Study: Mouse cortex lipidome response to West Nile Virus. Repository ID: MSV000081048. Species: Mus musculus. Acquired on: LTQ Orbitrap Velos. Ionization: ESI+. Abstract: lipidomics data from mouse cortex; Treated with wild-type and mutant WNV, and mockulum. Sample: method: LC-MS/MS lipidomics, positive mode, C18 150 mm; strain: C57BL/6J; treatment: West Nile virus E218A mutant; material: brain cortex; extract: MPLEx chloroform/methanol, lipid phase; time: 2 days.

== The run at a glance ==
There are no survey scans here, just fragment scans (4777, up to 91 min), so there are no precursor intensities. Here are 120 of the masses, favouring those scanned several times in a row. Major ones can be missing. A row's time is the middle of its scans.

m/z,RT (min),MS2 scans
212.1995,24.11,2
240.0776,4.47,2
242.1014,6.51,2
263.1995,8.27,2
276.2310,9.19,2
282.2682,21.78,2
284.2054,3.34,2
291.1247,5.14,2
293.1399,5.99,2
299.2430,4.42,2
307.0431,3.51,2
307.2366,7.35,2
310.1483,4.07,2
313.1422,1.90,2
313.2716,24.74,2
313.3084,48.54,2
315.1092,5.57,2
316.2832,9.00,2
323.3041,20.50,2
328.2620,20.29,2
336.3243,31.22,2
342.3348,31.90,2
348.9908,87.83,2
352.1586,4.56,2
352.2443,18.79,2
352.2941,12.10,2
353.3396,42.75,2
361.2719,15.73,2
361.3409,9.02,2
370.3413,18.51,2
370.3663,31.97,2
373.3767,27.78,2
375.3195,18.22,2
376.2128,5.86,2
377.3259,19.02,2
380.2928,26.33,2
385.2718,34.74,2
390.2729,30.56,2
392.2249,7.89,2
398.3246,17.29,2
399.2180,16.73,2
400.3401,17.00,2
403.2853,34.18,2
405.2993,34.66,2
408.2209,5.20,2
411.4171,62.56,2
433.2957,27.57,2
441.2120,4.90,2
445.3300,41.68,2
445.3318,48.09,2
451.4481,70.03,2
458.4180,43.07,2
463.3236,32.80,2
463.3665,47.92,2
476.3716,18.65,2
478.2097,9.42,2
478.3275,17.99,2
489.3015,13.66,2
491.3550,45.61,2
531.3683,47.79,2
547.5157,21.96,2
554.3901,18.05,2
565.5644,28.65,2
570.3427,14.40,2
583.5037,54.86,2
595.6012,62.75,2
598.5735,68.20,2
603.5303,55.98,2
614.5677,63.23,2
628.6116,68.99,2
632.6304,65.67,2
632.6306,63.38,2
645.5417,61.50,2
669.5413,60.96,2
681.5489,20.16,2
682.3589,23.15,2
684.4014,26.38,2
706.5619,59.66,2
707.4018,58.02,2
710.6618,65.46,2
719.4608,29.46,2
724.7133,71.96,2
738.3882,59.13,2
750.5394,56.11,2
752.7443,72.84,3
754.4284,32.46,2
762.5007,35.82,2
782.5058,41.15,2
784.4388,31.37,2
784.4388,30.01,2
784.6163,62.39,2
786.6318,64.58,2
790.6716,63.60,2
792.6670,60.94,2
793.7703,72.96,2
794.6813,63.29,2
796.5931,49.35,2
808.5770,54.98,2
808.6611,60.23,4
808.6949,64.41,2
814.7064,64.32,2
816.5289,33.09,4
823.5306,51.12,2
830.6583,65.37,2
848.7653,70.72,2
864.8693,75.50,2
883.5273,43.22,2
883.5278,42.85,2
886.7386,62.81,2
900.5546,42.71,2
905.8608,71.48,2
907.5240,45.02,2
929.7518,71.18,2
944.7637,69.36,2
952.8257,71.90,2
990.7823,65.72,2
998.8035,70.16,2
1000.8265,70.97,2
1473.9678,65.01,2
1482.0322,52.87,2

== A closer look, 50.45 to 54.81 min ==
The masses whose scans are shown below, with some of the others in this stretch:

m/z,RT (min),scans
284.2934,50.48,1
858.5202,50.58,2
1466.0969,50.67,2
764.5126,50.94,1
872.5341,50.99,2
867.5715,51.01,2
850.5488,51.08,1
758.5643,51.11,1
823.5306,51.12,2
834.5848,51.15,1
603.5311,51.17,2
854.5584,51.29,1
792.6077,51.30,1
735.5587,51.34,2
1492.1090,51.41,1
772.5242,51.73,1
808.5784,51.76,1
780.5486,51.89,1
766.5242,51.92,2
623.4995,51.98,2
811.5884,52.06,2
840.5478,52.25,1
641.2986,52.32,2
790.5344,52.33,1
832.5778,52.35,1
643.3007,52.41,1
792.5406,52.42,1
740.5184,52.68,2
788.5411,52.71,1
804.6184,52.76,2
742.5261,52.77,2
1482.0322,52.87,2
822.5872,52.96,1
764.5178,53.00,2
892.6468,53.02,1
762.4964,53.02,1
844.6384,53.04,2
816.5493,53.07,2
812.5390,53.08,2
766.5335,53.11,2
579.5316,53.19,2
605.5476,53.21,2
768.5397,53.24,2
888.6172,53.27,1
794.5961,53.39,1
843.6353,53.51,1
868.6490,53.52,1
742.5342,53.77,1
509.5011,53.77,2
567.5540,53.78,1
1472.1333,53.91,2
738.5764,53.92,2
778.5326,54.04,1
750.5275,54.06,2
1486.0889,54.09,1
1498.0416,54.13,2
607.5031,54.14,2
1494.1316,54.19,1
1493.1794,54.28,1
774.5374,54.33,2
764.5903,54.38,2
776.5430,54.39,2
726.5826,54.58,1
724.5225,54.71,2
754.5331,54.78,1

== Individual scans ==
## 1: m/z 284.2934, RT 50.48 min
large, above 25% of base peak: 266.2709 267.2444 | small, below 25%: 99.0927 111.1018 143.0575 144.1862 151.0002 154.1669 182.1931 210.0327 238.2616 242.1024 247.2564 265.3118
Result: Best ion formula, uncertain: C18H38NO+.

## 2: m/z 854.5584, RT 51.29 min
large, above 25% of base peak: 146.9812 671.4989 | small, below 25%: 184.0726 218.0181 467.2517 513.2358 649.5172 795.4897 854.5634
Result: Ion C48H82NNaO8P+, likely [M+Na]+ of C48H82NO8P; structure open.
Peak formulas, by exact mass: m/z 146.9812 C2H5NaO4P+; m/z 795.4897 C45H73NaO8P+ (loss of C3H9N); m/z 854.5634 C48H82NNaO8P+ precursor

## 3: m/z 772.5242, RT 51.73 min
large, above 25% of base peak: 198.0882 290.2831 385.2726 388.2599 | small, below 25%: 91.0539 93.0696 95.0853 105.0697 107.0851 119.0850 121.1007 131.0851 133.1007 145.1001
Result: Ion C45H75NO7P+, likely [M+H]+ of C45H74NO7P; structure open. Class: Glycerophospholipids.
Peak formulas, by exact mass: m/z 91.0539 C7H7+; m/z 93.0696 C7H9+; m/z 95.0853 C7H11+; m/z 105.0697 C8H9+; m/z 107.0851 C8H11+; m/z 119.0850 C9H11+; m/z 121.1007 C9H13+; m/z 131.0851 C10H11+; m/z 133.1007 C10H13+; m/z 145.1001 C11H13+; m/z 198.0882 C6H17NO4P+; m/z 290.2831 C20H36N+; m/z 385.2726 C25H37O3+; m/z 388.2599 C20H39NO4P+

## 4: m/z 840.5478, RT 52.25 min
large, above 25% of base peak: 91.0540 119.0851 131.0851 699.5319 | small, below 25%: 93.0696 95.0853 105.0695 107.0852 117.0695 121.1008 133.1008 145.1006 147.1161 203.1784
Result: Level 3: PE 44:10 | C49H78NO8P | [M+H]+. Only the total of carbons and double bonds is known.
Peak formulas, by exact mass: m/z 91.0540 C7H7+; m/z 93.0696 C7H9+; m/z 95.0853 C7H11+; m/z 105.0695 C8H9+; m/z 107.0852 C8H11+; m/z 117.0695 C9H9+; m/z 119.0851 C9H11+; m/z 121.1008 C9H13+; m/z 131.0851 C10H11+; m/z 133.1008 C10H13+; m/z 145.1006 C11H13+; m/z 147.1161 C11H15+; m/z 203.1784 C15H23+; m/z 699.5319 C47H71O4+

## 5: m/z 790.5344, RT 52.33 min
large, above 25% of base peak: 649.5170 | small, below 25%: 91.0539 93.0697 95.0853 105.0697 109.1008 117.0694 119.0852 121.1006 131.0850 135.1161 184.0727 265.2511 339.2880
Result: Ion formula C45H77NO8P+; adduct and structure open.
Peak formulas, by exact mass: m/z 91.0539 C7H7+; m/z 93.0697 C7H9+; m/z 95.0853 C7H11+; m/z 105.0697 C8H9+; m/z 109.1008 C8H13+; m/z 117.0694 C9H9+; m/z 119.0852 C9H11+; m/z 121.1006 C9H13+; m/z 131.0850 C10H11+; m/z 135.1161 C10H15+; m/z 184.0727 C5H15NO4P+; m/z 265.2511 C18H33O+; m/z 339.2880 C21H39O3+; m/z 649.5170 C43H69O4+

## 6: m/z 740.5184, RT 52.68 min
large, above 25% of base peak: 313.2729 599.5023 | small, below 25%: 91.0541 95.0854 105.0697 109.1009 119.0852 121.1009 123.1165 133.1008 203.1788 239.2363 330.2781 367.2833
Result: Fragments are those of a phosphatidylethanolamine. Mass fits PE 36:4, C41H74NO8P, as [M+H]+.
Peak formulas, by exact mass: m/z 91.0541 C7H7+; m/z 95.0854 C7H11+; m/z 105.0697 C8H9+; m/z 109.1009 C8H13+; m/z 119.0852 C9H11+; m/z 121.1009 C9H13+; m/z 123.1165 C9H15+; m/z 133.1008 C10H13+; m/z 203.1788 C15H23+; m/z 239.2363 C16H31O+; m/z 313.2729 C19H37O3+; m/z 330.2781 C22H36NO+; m/z 367.2833 C22H39O4+; m/z 599.5023 C39H67O4+

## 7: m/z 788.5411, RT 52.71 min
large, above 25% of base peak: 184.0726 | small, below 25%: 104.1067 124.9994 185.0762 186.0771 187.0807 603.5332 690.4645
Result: Lipid PS 36:2 (C42H78NO10P, [M+H]+); chains and positions are not fixed.
Peak formulas, by exact mass: m/z 184.0726 C5H15NO4P+

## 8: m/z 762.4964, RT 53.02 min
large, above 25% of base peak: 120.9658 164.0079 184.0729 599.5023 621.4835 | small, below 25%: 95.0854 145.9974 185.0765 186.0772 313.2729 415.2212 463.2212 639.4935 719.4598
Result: Ion formula C41H74NNaO8P+; adduct and structure open.
Peak formulas, by exact mass: m/z 164.0079 C2H8NNaO4P+; m/z 313.2729 C19H37O3+; m/z 463.2212 C23H37NaO6P+; m/z 599.5023 C39H67O4+; m/z 719.4598 C39H69NaO8P+ (loss of C2H5N)

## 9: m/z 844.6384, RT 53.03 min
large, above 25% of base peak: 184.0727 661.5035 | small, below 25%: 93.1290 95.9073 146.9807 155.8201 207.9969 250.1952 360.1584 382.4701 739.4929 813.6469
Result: Best ion formula, uncertain: C47H91NO9P+. A better scan would help confirm this.
Peak formulas, by exact mass: m/z 184.0727 C5H15NO4P+

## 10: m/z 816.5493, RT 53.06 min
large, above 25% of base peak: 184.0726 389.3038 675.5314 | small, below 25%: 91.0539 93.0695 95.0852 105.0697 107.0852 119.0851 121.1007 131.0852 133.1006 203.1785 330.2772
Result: Ion formula C47H79NO8P+; adduct and structure open. Class: Glycerophospholipids.
Peak formulas, by exact mass: m/z 91.0539 C7H7+; m/z 93.0695 C7H9+; m/z 95.0852 C7H11+; m/z 105.0697 C8H9+; m/z 107.0852 C8H11+; m/z 119.0851 C9H11+; m/z 121.1007 C9H13+; m/z 131.0852 C10H11+; m/z 133.1006 C10H13+; m/z 184.0726 C5H15NO4P+; m/z 203.1785 C15H23+; m/z 330.2772 C22H36NO+; m/z 389.3038 C25H41O3+

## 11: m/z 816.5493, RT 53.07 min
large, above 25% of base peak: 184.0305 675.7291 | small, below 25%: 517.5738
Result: Best ion formula, uncertain: C47H79NO8P+. Some main peaks are unassigned, so the spectrum may be mixed.

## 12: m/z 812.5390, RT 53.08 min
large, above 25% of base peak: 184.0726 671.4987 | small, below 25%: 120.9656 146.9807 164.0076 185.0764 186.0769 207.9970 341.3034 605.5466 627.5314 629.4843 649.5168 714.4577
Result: Ion C44H79NO10P+, likely [M+H]+ of C44H78NO10P; structure open.
Peak formulas, by exact mass: m/z 184.0726 C5H15NO4P+; m/z 341.3034 C21H41O3+; m/z 605.5466 C39H73O4+; m/z 627.5314 C41H71O4+; m/z 671.4987 C38H72O7P+; m/z 714.4577 C42H67O7P+•

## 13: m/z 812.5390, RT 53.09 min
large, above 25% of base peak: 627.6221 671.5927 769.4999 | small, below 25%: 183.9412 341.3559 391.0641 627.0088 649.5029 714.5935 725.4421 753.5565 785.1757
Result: Ion formula C44H79NO10P+; adduct and structure open. A better scan would help confirm this. Some main peaks are unassigned, so the spectrum may be mixed.

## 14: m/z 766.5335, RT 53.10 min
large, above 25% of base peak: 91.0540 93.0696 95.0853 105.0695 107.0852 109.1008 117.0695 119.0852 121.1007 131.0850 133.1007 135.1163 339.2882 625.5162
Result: Ion formula C43H77NO8P+; adduct and structure open. Class: Glycerophospholipids.
Peak formulas, by exact mass: m/z 91.0540 C7H7+; m/z 93.0696 C7H9+; m/z 95.0853 C7H11+; m/z 105.0695 C8H9+; m/z 107.0852 C8H11+; m/z 109.1008 C8H13+; m/z 117.0695 C9H9+; m/z 119.0852 C9H11+; m/z 121.1007 C9H13+; m/z 131.0850 C10H11+; m/z 133.1007 C10H13+; m/z 135.1163 C10H15+; m/z 339.2882 C21H39O3+; m/z 625.5162 C41H69O4+

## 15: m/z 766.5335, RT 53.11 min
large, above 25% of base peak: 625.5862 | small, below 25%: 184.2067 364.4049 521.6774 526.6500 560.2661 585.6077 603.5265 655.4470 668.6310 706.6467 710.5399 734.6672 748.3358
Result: Ion formula C43H77NO8P+; adduct and structure open. A better scan would help confirm this.

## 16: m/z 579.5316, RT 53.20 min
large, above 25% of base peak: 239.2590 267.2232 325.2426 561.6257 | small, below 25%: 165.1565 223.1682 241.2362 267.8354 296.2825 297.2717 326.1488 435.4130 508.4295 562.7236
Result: Ion formula C37H71O4+; adduct and structure open. A better scan would help confirm this.

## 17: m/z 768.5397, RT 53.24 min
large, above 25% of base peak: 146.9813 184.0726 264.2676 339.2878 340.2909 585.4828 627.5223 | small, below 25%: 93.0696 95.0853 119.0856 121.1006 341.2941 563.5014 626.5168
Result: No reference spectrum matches. No formula scored well. Losses from the precursor: C2H8NO4P to 627.5223. Small ions: 121.1006 C9H13+, 119.0856 C9H11+, 95.0853 C7H11+, 93.0696 C7H9+.

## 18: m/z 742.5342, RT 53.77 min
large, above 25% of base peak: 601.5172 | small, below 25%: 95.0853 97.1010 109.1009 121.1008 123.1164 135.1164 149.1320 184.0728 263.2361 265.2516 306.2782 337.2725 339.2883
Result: phosphatidylethanolamine; PE 36:3; C41H76NO8P; [M+H]+.
Peak formulas, by exact mass: m/z 95.0853 C7H11+; m/z 97.1010 C7H13+; m/z 109.1009 C8H13+; m/z 121.1008 C9H13+; m/z 123.1164 C9H15+; m/z 135.1164 C10H15+; m/z 149.1320 C11H17+; m/z 263.2361 C18H31O+; m/z 265.2516 C18H33O+; m/z 601.5172 C39H69O4+

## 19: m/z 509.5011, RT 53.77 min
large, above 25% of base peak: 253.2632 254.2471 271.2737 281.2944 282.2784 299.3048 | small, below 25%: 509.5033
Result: Ion formula C32H65N2O2+; adduct and structure open.
Peak formulas, by exact mass: m/z 253.2632 C16H33N2+; m/z 254.2471 C16H32NO+; m/z 271.2737 C16H35N2O+; m/z 281.2944 C18H37N2+; m/z 282.2784 C18H36NO+; m/z 299.3048 C18H39N2O+; m/z 509.5033 C32H65N2O2+ precursor

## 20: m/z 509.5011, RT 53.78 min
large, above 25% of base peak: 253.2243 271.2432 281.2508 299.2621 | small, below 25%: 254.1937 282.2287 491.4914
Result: Ion formula C32H65N2O2+; adduct and structure open. A better scan would help confirm this. Some main peaks are unassigned, so the spectrum may be mixed.

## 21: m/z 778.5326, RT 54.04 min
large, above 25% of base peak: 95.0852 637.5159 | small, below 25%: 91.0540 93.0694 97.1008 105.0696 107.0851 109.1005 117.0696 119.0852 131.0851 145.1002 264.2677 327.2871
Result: [M+H]+ of PE 39:6, C44H76NO8P (rule-based lipid annotation).
Peak formulas, by exact mass: m/z 91.0540 C7H7+; m/z 93.0694 C7H9+; m/z 95.0852 C7H11+; m/z 97.1008 C7H13+; m/z 105.0696 C8H9+; m/z 107.0851 C8H11+; m/z 109.1005 C8H13+; m/z 117.0696 C9H9+; m/z 119.0852 C9H11+; m/z 131.0851 C10H11+; m/z 145.1002 C11H13+; m/z 264.2677 C18H34N+; m/z 327.2871 C20H39O3+

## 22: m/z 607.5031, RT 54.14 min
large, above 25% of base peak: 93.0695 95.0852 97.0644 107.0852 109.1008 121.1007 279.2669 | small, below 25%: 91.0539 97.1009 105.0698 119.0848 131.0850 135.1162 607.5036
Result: Best ion formula, uncertain: C41H67O3+.
Peak formulas, by exact mass: m/z 91.0539 C7H7+; m/z 93.0695 C7H9+; m/z 95.0852 C7H11+; m/z 97.0644 C6H9O+; m/z 97.1009 C7H13+; m/z 105.0698 C8H9+; m/z 107.0852 C8H11+; m/z 109.1008 C8H13+; m/z 119.0848 C9H11+; m/z 121.1007 C9H13+; m/z 131.0850 C10H11+; m/z 135.1162 C10H15+; m/z 279.2669 C19H35O+; m/z 607.5036 C41H67O3+ precursor

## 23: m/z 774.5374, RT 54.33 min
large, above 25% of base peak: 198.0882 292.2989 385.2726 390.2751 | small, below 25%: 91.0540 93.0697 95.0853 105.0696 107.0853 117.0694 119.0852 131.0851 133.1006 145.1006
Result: PE O-40:8, C45H76NO7P, [M+H]+ (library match).
Peak formulas, by exact mass: m/z 91.0540 C7H7+; m/z 93.0697 C7H9+; m/z 95.0853 C7H11+; m/z 105.0696 C8H9+; m/z 107.0853 C8H11+; m/z 117.0694 C9H9+; m/z 119.0852 C9H11+; m/z 131.0851 C10H11+; m/z 133.1006 C10H13+; m/z 145.1006 C11H13+; m/z 198.0882 C6H17NO4P+; m/z 292.2989 C20H38N+; m/z 385.2726 C25H37O3+; m/z 390.2751 C20H41NO4P+

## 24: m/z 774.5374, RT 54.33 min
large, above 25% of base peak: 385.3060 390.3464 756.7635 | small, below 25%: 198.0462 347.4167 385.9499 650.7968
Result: Ion formula C45H77NO7P+; adduct and structure open. A better scan would help confirm this.
Peak formulas, by exact mass: m/z 390.3464 C26H46O2+•

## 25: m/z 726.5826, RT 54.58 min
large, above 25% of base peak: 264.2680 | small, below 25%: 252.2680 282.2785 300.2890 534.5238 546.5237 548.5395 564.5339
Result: Lipid: HexCer 18:1;O2/18:1 (C42H79NO8, [M+H]+).
Peak formulas, by exact mass: m/z 252.2680 C17H34N+; m/z 264.2680 C18H34N+; m/z 282.2785 C18H36NO+; m/z 534.5238 C35H68NO2+; m/z 546.5237 C36H68NO2+; m/z 548.5395 C36H70NO2+

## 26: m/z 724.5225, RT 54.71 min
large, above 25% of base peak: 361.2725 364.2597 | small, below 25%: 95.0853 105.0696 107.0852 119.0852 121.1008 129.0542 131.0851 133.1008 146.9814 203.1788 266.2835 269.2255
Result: Ion formula C41H75NO7P+; adduct and structure open. Class: Glycerophospholipids.
Peak formulas, by exact mass: m/z 95.0853 C7H11+; m/z 105.0696 C8H9+; m/z 119.0852 C9H11+; m/z 121.1008 C9H13+; m/z 129.0542 C6H9O3+; m/z 131.0851 C10H11+; m/z 133.1008 C10H13+; m/z 203.1788 C15H23+; m/z 266.2835 C18H36N+; m/z 269.2255 C20H29+; m/z 361.2725 C23H37O3+; m/z 364.2597 C18H39NO4P+

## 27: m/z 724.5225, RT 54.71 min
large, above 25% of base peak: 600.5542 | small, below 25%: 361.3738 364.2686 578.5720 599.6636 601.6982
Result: Best ion formula, uncertain: C41H75NO7P+.

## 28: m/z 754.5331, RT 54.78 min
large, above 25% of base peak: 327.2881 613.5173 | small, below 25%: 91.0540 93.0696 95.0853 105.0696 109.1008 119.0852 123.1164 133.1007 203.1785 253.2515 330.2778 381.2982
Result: phosphatidylethanolamine; PE 37:4; C42H76NO8P; [M+H]+.
Peak formulas, by exact mass: m/z 91.0540 C7H7+; m/z 93.0696 C7H9+; m/z 95.0853 C7H11+; m/z 105.0696 C8H9+; m/z 109.1008 C8H13+; m/z 119.0852 C9H11+; m/z 123.1164 C9H15+; m/z 133.1007 C10H13+; m/z 203.1785 C15H23+; m/z 253.2515 C17H33O+; m/z 327.2881 C20H39O3+; m/z 330.2778 C22H36NO+; m/z 381.2982 C23H41O4+; m/z 613.5173 C40H69O4+

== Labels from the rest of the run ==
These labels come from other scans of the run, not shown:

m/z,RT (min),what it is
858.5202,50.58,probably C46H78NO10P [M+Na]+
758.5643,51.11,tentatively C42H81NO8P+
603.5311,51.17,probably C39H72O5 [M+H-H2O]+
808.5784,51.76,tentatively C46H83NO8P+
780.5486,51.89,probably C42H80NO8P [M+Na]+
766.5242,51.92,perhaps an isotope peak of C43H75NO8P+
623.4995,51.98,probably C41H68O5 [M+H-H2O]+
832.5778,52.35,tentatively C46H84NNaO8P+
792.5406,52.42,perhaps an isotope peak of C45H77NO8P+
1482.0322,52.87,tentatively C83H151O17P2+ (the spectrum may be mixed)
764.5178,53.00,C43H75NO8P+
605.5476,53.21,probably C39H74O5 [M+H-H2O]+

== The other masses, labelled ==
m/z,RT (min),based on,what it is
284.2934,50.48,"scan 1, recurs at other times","tentatively C18H38NO+ (perhaps background, or a peak's tail)"
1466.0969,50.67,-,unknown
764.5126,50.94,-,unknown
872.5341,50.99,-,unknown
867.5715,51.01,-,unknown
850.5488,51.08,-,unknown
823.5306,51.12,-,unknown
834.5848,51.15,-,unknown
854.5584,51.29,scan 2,probably C48H82NO8P [M+Na]+
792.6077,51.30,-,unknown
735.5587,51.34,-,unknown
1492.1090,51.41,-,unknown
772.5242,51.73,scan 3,probably C45H74NO7P [M+H]+
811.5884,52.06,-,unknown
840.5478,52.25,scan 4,"PE 44:10, C49H78NO8P [M+H]+"
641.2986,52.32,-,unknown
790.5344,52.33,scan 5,C45H77NO8P+
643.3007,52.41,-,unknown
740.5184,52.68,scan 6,"PE 36:4, C41H74NO8P [M+H]+"
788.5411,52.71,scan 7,"PS 36:2, C42H78NO10P [M+H]+"
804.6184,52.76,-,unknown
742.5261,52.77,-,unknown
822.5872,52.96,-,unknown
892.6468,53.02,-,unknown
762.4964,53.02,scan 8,C41H74NNaO8P+
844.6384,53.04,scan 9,tentatively C47H91NO9P+
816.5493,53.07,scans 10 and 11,C47H79NO8P+
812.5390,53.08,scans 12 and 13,probably C44H78NO10P [M+H]+
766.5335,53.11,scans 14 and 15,C43H77NO8P+
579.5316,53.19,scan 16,probably C37H71O4+
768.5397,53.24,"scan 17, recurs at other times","unknown (perhaps background, or a peak's tail)"
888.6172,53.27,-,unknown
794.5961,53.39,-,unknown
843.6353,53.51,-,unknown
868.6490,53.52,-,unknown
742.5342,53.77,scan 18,"PE 36:3, C41H76NO8P [M+H]+"
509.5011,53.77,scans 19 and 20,C32H65N2O2+
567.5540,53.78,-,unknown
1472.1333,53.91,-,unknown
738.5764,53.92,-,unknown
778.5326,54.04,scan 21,"PE 39:6, C44H76NO8P [M+H]+"
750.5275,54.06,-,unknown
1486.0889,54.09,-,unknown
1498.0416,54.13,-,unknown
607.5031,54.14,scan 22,tentatively C41H67O3+
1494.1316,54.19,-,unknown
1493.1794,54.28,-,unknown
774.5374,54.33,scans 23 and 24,"putatively PE O-40:8, C45H76NO7P [M+H]+"
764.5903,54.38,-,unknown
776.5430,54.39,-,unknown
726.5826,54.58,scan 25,"HexCer 18:1;O2/18:1, C42H79NO8 [M+H]+"
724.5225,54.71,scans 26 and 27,C41H75NO7P+
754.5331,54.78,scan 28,"PE 37:4, C42H76NO8P [M+H]+"